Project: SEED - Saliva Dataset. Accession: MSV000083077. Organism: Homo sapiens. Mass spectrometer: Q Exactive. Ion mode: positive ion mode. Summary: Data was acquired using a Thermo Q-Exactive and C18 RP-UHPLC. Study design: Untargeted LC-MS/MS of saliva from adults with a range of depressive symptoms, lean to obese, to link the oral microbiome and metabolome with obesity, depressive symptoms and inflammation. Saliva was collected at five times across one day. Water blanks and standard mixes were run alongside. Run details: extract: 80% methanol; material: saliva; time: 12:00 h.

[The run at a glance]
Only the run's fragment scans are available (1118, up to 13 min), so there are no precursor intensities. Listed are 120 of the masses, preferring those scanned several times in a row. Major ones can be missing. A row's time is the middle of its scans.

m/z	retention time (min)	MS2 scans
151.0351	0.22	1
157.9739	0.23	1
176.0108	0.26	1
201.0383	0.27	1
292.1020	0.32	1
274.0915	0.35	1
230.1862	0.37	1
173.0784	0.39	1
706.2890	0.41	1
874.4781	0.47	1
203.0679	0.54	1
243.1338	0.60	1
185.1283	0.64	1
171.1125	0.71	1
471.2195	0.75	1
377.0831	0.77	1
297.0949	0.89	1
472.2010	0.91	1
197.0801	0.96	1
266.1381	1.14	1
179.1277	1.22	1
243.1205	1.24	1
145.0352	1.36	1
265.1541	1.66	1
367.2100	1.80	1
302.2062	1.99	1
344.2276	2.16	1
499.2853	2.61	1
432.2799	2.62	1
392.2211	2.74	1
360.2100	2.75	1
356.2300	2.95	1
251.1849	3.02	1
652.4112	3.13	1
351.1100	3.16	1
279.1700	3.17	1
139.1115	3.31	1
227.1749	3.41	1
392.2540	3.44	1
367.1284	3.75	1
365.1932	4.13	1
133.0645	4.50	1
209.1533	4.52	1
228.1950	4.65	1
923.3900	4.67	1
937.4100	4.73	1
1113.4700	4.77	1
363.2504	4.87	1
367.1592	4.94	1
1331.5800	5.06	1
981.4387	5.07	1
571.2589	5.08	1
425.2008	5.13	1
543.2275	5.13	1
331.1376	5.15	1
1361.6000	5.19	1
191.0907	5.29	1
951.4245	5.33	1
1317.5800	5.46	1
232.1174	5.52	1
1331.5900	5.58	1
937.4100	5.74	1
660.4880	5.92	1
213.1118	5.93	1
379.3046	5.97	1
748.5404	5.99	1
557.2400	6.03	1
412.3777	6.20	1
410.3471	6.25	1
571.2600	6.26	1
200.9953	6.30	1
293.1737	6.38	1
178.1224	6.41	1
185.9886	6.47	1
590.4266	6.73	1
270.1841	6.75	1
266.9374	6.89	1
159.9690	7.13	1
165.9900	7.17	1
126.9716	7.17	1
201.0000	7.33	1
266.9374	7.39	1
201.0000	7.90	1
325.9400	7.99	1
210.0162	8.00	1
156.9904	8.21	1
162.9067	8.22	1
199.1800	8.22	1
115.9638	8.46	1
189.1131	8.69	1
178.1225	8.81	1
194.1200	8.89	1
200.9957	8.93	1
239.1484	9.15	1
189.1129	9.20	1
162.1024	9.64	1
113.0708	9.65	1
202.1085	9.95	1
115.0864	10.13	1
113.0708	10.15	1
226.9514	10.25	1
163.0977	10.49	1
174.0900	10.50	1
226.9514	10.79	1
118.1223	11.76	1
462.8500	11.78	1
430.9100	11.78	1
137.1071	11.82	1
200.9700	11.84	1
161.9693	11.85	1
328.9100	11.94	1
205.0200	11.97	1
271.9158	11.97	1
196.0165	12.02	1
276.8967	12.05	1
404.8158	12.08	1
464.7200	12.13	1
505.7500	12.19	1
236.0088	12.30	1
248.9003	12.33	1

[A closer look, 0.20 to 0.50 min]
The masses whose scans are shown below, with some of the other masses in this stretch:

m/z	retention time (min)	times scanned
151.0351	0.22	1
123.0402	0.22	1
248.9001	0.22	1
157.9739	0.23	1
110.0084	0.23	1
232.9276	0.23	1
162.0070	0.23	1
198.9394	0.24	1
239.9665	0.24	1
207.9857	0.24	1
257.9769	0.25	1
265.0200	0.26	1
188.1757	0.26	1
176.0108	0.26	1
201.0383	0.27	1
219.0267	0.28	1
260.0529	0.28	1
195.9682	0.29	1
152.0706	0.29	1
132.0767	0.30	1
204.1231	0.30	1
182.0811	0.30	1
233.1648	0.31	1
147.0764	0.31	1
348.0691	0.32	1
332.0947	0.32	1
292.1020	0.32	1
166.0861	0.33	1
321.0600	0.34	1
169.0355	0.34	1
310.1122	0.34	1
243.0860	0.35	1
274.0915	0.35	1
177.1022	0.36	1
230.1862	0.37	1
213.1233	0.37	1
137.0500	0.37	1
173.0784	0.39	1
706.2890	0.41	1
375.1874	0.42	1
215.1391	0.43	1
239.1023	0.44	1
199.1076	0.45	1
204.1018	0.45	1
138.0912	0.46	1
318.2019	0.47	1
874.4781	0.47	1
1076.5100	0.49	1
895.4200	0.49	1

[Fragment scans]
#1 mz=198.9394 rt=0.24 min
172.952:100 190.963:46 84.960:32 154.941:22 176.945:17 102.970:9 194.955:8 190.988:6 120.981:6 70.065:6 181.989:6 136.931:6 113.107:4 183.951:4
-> Reads as inorganic or metal-containing ion. Confidence 0.65.

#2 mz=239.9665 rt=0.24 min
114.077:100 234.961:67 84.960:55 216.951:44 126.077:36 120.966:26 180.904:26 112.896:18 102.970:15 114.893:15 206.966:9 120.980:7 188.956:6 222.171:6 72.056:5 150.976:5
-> Reads as inorganic or metal-containing ion. Confidence 0.65.

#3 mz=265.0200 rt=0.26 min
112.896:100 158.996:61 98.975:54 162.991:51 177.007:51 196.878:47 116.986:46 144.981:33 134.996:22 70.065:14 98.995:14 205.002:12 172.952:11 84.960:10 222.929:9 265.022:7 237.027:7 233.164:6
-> Reads as calcium adduct ion (CaC5H14O8Na+). Confidence 0.74.

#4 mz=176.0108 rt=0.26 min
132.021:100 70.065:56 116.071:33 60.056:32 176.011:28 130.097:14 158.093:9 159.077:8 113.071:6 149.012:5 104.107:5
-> Best ion formula, uncertain: C7H7KNO2+. This ion alone may not settle the call.

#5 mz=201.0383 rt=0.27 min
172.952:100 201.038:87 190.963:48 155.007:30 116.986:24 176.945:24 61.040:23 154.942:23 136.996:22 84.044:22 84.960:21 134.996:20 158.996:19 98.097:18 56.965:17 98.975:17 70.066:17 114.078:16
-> No annotation.

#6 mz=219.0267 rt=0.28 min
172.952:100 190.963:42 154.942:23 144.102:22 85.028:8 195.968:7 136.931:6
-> Small ions: 85.028 C4H5O2+.

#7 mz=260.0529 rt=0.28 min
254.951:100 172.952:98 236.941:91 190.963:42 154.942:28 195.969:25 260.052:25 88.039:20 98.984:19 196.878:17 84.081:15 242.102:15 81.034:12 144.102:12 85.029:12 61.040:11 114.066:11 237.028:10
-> Ion formula C6H15NO8P+; adduct and structure open. This scan alone may not settle the call. Much of the strong signal is not assigned to this ion.

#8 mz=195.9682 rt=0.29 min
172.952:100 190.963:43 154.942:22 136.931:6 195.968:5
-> Reads as inorganic or metal-containing ion. Confidence 0.80.

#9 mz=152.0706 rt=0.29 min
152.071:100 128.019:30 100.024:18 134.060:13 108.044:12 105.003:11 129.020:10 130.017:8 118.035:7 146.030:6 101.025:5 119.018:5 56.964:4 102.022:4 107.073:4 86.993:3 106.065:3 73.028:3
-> C8H10NO2+; most likely C8H9NO2 as [M+H]+. No structure assigned.

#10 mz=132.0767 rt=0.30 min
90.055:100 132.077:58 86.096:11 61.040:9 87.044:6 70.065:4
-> Likely Creatine, CN(CC(=O)O)C(=N)N (C4H9N3O2, [M+H]+). Confidence 0.87. Likely class: Carboxylic acids and derivatives.
Annotated peaks:
- 90.055 C3H8NO2+
- 132.077 C4H10N3O2+ (precursor)
Chance of each structure for C4H9N3O2 [M+H]+:
- 0.87 Creatine, CN(CC(=O)O)C(=N)N
- 0.13 something else

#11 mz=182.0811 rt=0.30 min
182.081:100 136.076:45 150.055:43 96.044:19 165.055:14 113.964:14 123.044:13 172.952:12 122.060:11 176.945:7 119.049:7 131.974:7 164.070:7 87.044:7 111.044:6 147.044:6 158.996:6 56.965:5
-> C9H12NO3+; most likely C9H11NO3 as [M+H]+. No structure assigned. Confidence 0.92.
Annotated peaks:
- 87.044 C4H7O2+
- 96.044 C5H6NO+
- 111.044 C6H7O2+
- 119.049 C8H7O+
- 122.060 C7H8NO+
- 123.044 C7H7O2+
- 136.076 C8H10NO+
- 147.044 C9H7O2+
- 150.055 C8H8NO2+
- 164.070 C9H10NO2+
- 165.055 C9H9O3+
- 182.081 C9H12NO3+ (precursor)
Chance of each structure for C9H11NO3 [M+H]+:
- 0.48 Tyrosine, NC(Cc1ccc(O)cc1)C(=O)O
- 0.52 something else

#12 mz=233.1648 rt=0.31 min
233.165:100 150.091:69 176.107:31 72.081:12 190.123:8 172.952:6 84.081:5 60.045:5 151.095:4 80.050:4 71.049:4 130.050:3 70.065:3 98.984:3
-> C14H21N2O+; most likely C14H20N2O as [M+H]+. No structure assigned. Confidence 0.84.
Annotated peaks:
- 60.045 C2H6NO+
- 70.065 C4H8N+
- 71.049 C4H7O+
- 72.081 C4H10N+
- 80.050 C5H6N+
- 84.081 C5H10N+
- 150.091 C9H12NO+
- 176.107 C11H14NO+
- 190.123 C12H16NO+
- 233.165 C14H21N2O+ (precursor)
Chance of each structure for C14H20N2O [M+H]+:
- 0.10 CCC(=O)N(c1ccccc1)C1CCNCC1
- 0.90 something else

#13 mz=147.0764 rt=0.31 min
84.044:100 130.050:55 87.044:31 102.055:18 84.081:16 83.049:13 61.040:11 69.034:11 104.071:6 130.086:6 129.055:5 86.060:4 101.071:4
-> Likely Glutamine, NC(=O)CCC(N)C(=O)O (C5H10N2O3, [M+H]+). Confidence 0.86. Likely class: Carboxylic acids and derivatives.
Annotated peaks:
- 69.034 C4H5O+
- 84.044 C4H6NO+
- 86.060 C4H8NO+
- 87.044 C4H7O2+
- 101.071 C4H9N2O+
- 102.055 C4H8NO2+
- 104.071 C4H10NO2+
- 130.050 C5H8NO3+
Chance of each structure for C5H10N2O3 [M+H]+:
- 0.86 Glutamine, NC(=O)CCC(N)C(=O)O
- 0.14 something else

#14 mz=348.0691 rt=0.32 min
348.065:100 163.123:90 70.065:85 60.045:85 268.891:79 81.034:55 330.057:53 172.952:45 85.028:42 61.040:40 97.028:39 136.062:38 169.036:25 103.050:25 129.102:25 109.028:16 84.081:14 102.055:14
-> Formula candidates: C10H15N5O7P+ 0.17. Small ions: 136.062 C5H6N5+, 129.102 C6H13N2O+, 103.050 C3H7N2O2+, 102.055 C4H8NO2+, 97.028 C5H5O2+, 85.028 C4H5O2+, 84.081 C5H10N+, 81.034 C5H5O+, 70.065 C4H8N+, 60.045 C2H6NO+. Often a marker: 136.062 (protonated adenine), 84.081 (lysine or pipecolate immonium), 70.065 (proline immonium); isomers are possible.

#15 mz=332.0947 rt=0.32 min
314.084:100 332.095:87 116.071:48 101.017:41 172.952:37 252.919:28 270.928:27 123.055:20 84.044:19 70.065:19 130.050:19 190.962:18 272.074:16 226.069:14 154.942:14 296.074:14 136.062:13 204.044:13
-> Likely N-acetylneuraminate, CC(=O)NC1C(O)CC(O)(C(=O)O)OC1C(O)C(O)CO or a close isomer (C11H19NO9, [M+Na]+). Confidence 0.71.
Annotated peaks:
- 70.065 C4H8N+
- 84.044 C4H6NO+
- 116.071 C5H10NO2+
- 130.050 C5H8NO3+
- 226.069 C8H13NNaO5+
- 272.074 C9H15NNaO7+
- 314.084 C11H17NNaO8+
- 332.095 C11H19NNaO9+ (precursor)
Chance of each structure for C11H19NO9 [M+Na]+:
- 0.23 N-acetylneuraminate, CC(=O)NC1C(O)CC(O)(C(=O)O)OC1C(O)C(O)CO
- 0.08 CC(=O)N(O)C1C(O)CC(O)(C(=O)O)OC1CC(O)CO
- 0.08 CC(=O)NC1C(O)CC(O)(C(=O)O)OC(C(O)CO)C1O
- 0.05 CC(=O)NC(O)(CC(=O)C(=O)O)CC(O)C(O)C(O)CO
- 0.04 CC(=O)NC1C(O)CC(O)(C(=O)O)OC(CO)C(O)C1O
- 0.52 something else

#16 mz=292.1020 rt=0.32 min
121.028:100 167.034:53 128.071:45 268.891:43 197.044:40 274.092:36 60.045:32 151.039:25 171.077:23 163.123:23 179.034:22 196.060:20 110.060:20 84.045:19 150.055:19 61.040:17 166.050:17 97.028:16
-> Ion formula C11H18NO8+; adduct and structure open. Confidence 1.00.
Annotated peaks:
- 60.045 C2H6NO+
- 84.045 C4H6NO+
- 97.028 C5H5O2+
- 110.060 C6H8NO+
- 121.028 C7H5O2+
- 128.071 C6H10NO2+
- 150.055 C8H8NO2+
- 151.039 C8H7O3+
- 166.050 C8H8NO3+
- 167.034 C8H7O4+
- 179.034 C9H7O4+
- 196.060 C9H10NO4+
- 197.044 C9H9O5+
- 274.092 C11H16NO7+

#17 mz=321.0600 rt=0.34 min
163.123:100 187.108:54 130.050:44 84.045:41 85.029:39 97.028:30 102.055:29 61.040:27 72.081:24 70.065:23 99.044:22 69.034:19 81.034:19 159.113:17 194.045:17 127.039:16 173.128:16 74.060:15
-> Small ions: 130.050 C5H8NO3+, 127.039 C6H7O3+, 102.055 C4H8NO2+, 99.044 C5H7O2+, 97.028 C5H5O2+, 85.029 C4H5O2+, 84.045 C4H6NO+, 81.034 C5H5O+, 74.060 C3H8NO+, 72.081 C4H10N+, 70.065 C4H8N+, 69.034 C4H5O+. Often a marker: 84.045 (glutamate or glutamine fragment), 70.065 (proline immonium); isomers are possible.

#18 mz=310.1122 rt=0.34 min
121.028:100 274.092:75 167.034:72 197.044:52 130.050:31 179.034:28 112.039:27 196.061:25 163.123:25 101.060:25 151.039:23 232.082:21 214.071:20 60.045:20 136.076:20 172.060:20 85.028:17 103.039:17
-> Elutes with scan 15, and together they fit one molecule, C11H19NO9, as [M+Na]+ there and [M+H]+ here. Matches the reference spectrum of N-acetylneuraminate. Formula C11H19NO9, ion [M+H]+, structure CC(O)=NC1C(O)CC(O)(C(=O)O)OC1C(O)C(O)CO. The isomer Aceneuramic acid (CC(=O)NC(C(O)CC(=O)C(=O)O)C(O)C(O)C(O)CO) fits about as well. (Organic oxygen compounds / Organooxygen compounds).
Annotated peaks:
- 60.045 C2H6NO+
- 85.028 C4H5O2+
- 103.039 C4H7O3+
- 112.039 C5H6NO2+
- 121.028 C7H5O2+
- 130.050 C5H8NO3+
- 151.039 C8H7O3+
- 167.034 C8H7O4+
- 172.060 C7H10NO4+
- 179.034 C9H7O4+
- 196.061 C9H10NO4+
- 197.044 C9H9O5+
- 214.071 C9H12NO5+
- 232.082 C9H14NO6+
- 274.092 C11H16NO7+

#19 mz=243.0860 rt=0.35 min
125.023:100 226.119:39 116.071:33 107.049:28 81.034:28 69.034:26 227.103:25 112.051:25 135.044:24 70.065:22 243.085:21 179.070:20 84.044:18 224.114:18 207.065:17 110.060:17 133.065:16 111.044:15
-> Neutral losses: 2 H2O to 207.065, CH2O2 + H2O to 179.070, C5H8O4 to 111.044, C6H10O5 to 81.034. Small ions: 125.023 C6H5O3+, 112.051 C4H6N3O+, 111.044 C6H7O2+, 110.060 C6H8NO+, 107.049 C7H7O+, 84.044 C4H6NO+, 81.034 C5H5O+, 70.065 C4H8N+, 69.034 C4H5O+. Often a marker: 84.044 (glutamate or glutamine fragment), 70.065 (proline immonium); isomers are possible.

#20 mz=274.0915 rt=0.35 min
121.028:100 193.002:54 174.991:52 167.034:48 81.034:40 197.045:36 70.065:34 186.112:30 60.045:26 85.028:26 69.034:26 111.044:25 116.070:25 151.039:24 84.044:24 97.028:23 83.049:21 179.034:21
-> Ion formula C11H16NO7+; adduct and structure open. Confidence 1.00.
Annotated peaks:
- 60.045 C2H6NO+
- 69.034 C4H5O+
- 70.065 C4H8N+
- 81.034 C5H5O+
- 83.049 C5H7O+
- 84.044 C4H6NO+
- 85.028 C4H5O2+
- 97.028 C5H5O2+
- 111.044 C6H7O2+
- 116.070 C5H10NO2+
- 121.028 C7H5O2+
- 151.039 C8H7O3+
- 167.034 C8H7O4+
- 179.034 C9H7O4+
- 186.112 C9H16NO3+
- 197.045 C9H9O5+

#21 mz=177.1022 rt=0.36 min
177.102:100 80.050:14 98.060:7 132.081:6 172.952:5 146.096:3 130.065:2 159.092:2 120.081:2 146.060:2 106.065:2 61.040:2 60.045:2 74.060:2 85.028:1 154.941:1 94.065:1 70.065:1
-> C10H13N2O+; most likely C10H12N2O as [M+H]+. No structure assigned. Confidence 0.82. Likely class: Pyridines and derivatives.
Annotated peaks:
- 60.045 C2H6NO+
- 70.065 C4H8N+
- 74.060 C3H8NO+
- 80.050 C5H6N+
- 94.065 C6H8N+
- 98.060 C5H8NO+
- 106.065 C7H8N+
- 120.081 C8H10N+
- 130.065 C9H8N+
- 132.081 C9H10N+
- 146.060 C9H8NO+
- 159.092 C10H11N2+
- 177.102 C10H13N2O+ (precursor)
Chance of each structure for C10H12N2O [M+H]+:
- 0.32 N-Formylnornicotine, O=CN1CCCC1c1cccnc1
- 0.23 cotinine, CN1C(=O)CCC1c1cccnc1
- 0.45 something else

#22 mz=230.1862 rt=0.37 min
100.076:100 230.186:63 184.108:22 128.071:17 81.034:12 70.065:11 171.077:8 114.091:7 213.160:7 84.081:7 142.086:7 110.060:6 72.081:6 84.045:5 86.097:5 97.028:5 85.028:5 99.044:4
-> Best ion formula, uncertain: C11H24N3O2+. Confidence 0.57.
Annotated peaks:
- 70.065 C4H8N+
- 72.081 C4H10N+
- 81.034 C5H5O+
- 84.045 C4H6NO+
- 84.081 C5H10N+
- 85.028 C4H5O2+
- 86.097 C5H12N+
- 97.028 C5H5O2+
- 99.044 C5H7O2+
- 100.076 C5H10NO+
- 110.060 C6H8NO+
- 114.091 C6H12NO+
- 128.071 C6H10NO2+
- 142.086 C7H12NO2+
- 213.160 C11H21N2O2+
- 230.186 C11H24N3O2+ (precursor)

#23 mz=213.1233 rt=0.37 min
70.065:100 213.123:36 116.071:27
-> Likely Pro-Pro, O=C(O)C1CCCN1C(=O)C1CCCN1 or a close isomer (C10H16N2O3, [M+H]+). Confidence 0.74. Likely class: Carboxylic acids and derivatives.
Annotated peaks:
- 70.065 C4H8N+
- 116.071 C5H10NO2+
- 213.123 C10H17N2O3+ (precursor)

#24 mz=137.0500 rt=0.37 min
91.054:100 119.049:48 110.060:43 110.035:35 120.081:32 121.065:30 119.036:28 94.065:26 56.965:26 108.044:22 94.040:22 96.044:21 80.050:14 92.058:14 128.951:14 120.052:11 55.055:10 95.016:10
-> Small ions: 55.055 C4H7+.

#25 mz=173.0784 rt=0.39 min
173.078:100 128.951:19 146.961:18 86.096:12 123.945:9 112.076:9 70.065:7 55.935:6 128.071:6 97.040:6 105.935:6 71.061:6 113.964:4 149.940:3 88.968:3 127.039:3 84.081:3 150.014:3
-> Reads as inorganic or metal-containing ion. This scan alone may not settle the call. Confidence 0.78.

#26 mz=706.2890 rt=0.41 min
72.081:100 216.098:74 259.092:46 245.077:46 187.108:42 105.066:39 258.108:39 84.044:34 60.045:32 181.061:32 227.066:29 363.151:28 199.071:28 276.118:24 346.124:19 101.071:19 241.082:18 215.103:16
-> C27H44N7O15+; most likely C27H43N7O15 as [M+H]+. No structure assigned. Confidence 0.98.
Annotated peaks:
- 60.045 C2H6NO+
- 72.081 C4H10N+
- 84.044 C4H6NO+
- 101.071 C4H9N2O+
- 105.066 C3H9N2O2+
- 181.061 C8H9N2O3+
- 187.108 C8H15N2O3+
- 199.071 C8H11N2O4+
- 215.103 C9H15N2O4+
- 216.098 C8H14N3O4+
- 227.066 C9H11N2O5+
- 241.082 C10H13N2O5+
- 245.077 C9H13N2O6+
- 258.108 C10H16N3O5+
- 259.092 C10H15N2O6+
- 276.118 C10H18N3O6+

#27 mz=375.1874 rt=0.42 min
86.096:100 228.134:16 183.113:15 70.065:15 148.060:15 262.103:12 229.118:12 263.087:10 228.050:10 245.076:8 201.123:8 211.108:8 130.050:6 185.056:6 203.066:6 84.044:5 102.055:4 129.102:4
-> C15H27N4O7+; most likely C15H26N4O7 as [M+H]+. No structure assigned. Confidence 0.99. Likely class: Polypeptides.
Annotated peaks:
- 70.065 C4H8N+
- 84.044 C4H6NO+
- 86.096 C5H12N+
- 102.055 C4H8NO2+
- 129.102 C6H13N2O+
- 130.050 C5H8NO3+
- 148.060 C5H10NO4+
- 183.113 C9H15N2O2+
- 185.056 C7H9N2O4+
- 201.123 C9H17N2O3+
- 203.066 C7H11N2O5+
- 211.108 C10H15N2O3+
- 228.050 C9H10NO6+
- 228.134 C10H18N3O3+
- 229.118 C10H17N2O4+
- 245.076 C9H13N2O6+
- 262.103 C9H16N3O6+
- 263.087 C9H15N2O7+
Chance of each structure for C15H26N4O7 [M+H]+:
- 0.27 Leu-Asn-Glu, CC(C)CC(N)C(=O)NC(CC(N)=O)C(=O)NC(CCC(=O)O)C(=O)O
- 0.06 Ile-Asn-Glu, CCC(C)C(N)C(=O)NC(CC(N)=O)C(=O)NC(CCC(=O)O)C(=O)O
- 0.67 something else

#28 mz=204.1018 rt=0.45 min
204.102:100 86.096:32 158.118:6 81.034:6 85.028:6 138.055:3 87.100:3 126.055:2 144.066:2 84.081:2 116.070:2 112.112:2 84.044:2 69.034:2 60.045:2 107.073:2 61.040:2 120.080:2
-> Ion formula C12H14NO2+; adduct and structure open.

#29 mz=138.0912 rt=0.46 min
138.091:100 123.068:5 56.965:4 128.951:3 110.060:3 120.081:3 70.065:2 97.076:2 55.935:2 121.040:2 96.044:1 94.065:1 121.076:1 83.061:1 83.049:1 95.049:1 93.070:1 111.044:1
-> C8H12NO+; most likely C8H11NO as [M+H]+. No structure assigned. Confidence 0.90.
Annotated peaks:
- 70.065 C4H8N+
- 83.049 C5H7O+
- 93.070 C7H9+
- 94.065 C6H8N+
- 95.049 C6H7O+
- 96.044 C5H6NO+
- 110.060 C6H8NO+
- 120.081 C8H10N+
- 123.068 C7H9NO+•
- 138.091 C8H12NO+ (precursor)
Chance of each structure for C8H11NO [M+H]+:
- 0.26 2-Ethyl-3-hydroxy-6-methylpyridine, CCc1nc(C)ccc1O
- 0.07 4-Amino-2,3-dimethylphenol, Cc1c(N)ccc(O)c1C
- 0.07 5,6-diethyl-1-oxa-2-azacyclohexa-2,3,5-triene, CCC1=C(CC)ON=C=C1
- 0.60 something else

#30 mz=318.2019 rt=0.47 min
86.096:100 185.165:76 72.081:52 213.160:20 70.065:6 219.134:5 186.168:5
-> C14H28N3O5+; most likely C14H27N3O5 as [M+H]+. No structure assigned. Confidence 0.99. Likely class: Polypeptides.
Annotated peaks:
- 70.065 C4H8N+
- 72.081 C4H10N+
- 86.096 C5H12N+
- 185.165 C10H21N2O+
- 213.160 C11H21N2O2+
- 219.134 C9H19N2O4+
Chance of each structure for C14H27N3O5 [M+H]+:
- 0.13 Val-Ile-Ser, CCC(C)C(NC(=O)C(N)C(C)C)C(=O)NC(CO)C(=O)O
- 0.06 Val-Leu-Ser, CC(C)CC(NC(=O)C(N)C(C)C)C(=O)NC(CO)C(=O)O
- 0.06 Ile-Val-Ser, CCC(C)C(N)C(=O)NC(C(=O)NC(CO)C(=O)O)C(C)C
- 0.03 Leu-Val-Ser, CC(C)CC(N)C(=O)NC(C(=O)NC(CO)C(=O)O)C(C)C
- 0.72 something else

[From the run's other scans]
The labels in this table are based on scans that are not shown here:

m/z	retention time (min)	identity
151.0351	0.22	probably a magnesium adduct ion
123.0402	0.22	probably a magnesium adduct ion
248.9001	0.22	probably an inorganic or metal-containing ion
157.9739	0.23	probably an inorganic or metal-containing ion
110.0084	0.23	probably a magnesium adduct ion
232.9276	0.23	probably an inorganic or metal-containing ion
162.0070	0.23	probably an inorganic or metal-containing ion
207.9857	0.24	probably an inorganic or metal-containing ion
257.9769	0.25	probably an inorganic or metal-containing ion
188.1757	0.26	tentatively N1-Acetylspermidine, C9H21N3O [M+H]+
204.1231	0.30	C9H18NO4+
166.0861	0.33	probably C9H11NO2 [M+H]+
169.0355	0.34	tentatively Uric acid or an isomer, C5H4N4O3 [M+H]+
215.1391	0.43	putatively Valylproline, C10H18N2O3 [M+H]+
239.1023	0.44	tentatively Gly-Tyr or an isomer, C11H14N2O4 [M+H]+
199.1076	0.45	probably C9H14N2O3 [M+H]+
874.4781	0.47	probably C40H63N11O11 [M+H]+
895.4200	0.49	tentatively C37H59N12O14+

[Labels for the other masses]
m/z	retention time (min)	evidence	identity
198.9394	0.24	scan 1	probably an inorganic or metal-containing ion
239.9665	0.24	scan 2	probably an inorganic or metal-containing ion
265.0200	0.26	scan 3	probably a calcium adduct ion
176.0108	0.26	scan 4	tentatively C7H7KNO2+
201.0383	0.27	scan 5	no label
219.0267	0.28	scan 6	no label
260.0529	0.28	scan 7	probably C6H15NO8P+ (the spectrum may be mixed)
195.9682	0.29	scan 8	probably an inorganic or metal-containing ion
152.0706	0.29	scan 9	probably C8H9NO2 [M+H]+
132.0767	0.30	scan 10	likely Creatine, C4H9N3O2 [M+H]+
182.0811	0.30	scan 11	probably C9H11NO3 [M+H]+
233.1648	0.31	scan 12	probably C14H20N2O [M+H]+
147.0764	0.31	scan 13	likely Glutamine, C5H10N2O3 [M+H]+
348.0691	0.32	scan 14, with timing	probably [M+K]+ of the molecule that gives 310.1122 (putatively N-acetylneuraminate or an isomer)
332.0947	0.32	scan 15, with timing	probably [M+Na]+ of the molecule that gives 310.1122 (putatively N-acetylneuraminate or an isomer)
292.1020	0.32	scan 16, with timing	probably [M+H-H2O]+ of the molecule that gives 310.1122 (putatively N-acetylneuraminate or an isomer)
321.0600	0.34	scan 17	no label
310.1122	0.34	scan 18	putatively N-acetylneuraminate or an isomer, C11H19NO9 [M+H]+
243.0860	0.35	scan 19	no label
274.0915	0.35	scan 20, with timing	probably [M+H-2H2O]+ of the molecule that gives 310.1122 (putatively N-acetylneuraminate or an isomer)
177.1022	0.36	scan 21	probably C10H12N2O [M+H]+
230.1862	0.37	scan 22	tentatively C11H24N3O2+
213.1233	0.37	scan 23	likely Pro-Pro or an isomer, C10H16N2O3 [M+H]+
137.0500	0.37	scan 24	no label
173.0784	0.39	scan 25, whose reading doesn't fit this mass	no label
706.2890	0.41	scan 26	probably C27H43N7O15 [M+H]+
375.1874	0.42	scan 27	probably C15H26N4O7 [M+H]+
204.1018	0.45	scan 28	probably C12H14NO2+
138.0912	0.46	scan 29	probably C8H11NO [M+H]+
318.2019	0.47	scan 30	probably C14H27N3O5 [M+H]+
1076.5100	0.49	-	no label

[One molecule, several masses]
- At 0.34 min, 5 masses probably come from one molecule, putatively N-acetylneuraminate or an isomer (C11H19NO9): 310.1122 [M+H]+, 332.0947 [M+Na]+, 348.0691 [M+K]+, 292.1020 [M+H-H2O]+ and 274.0915 [M+H-2H2O]+.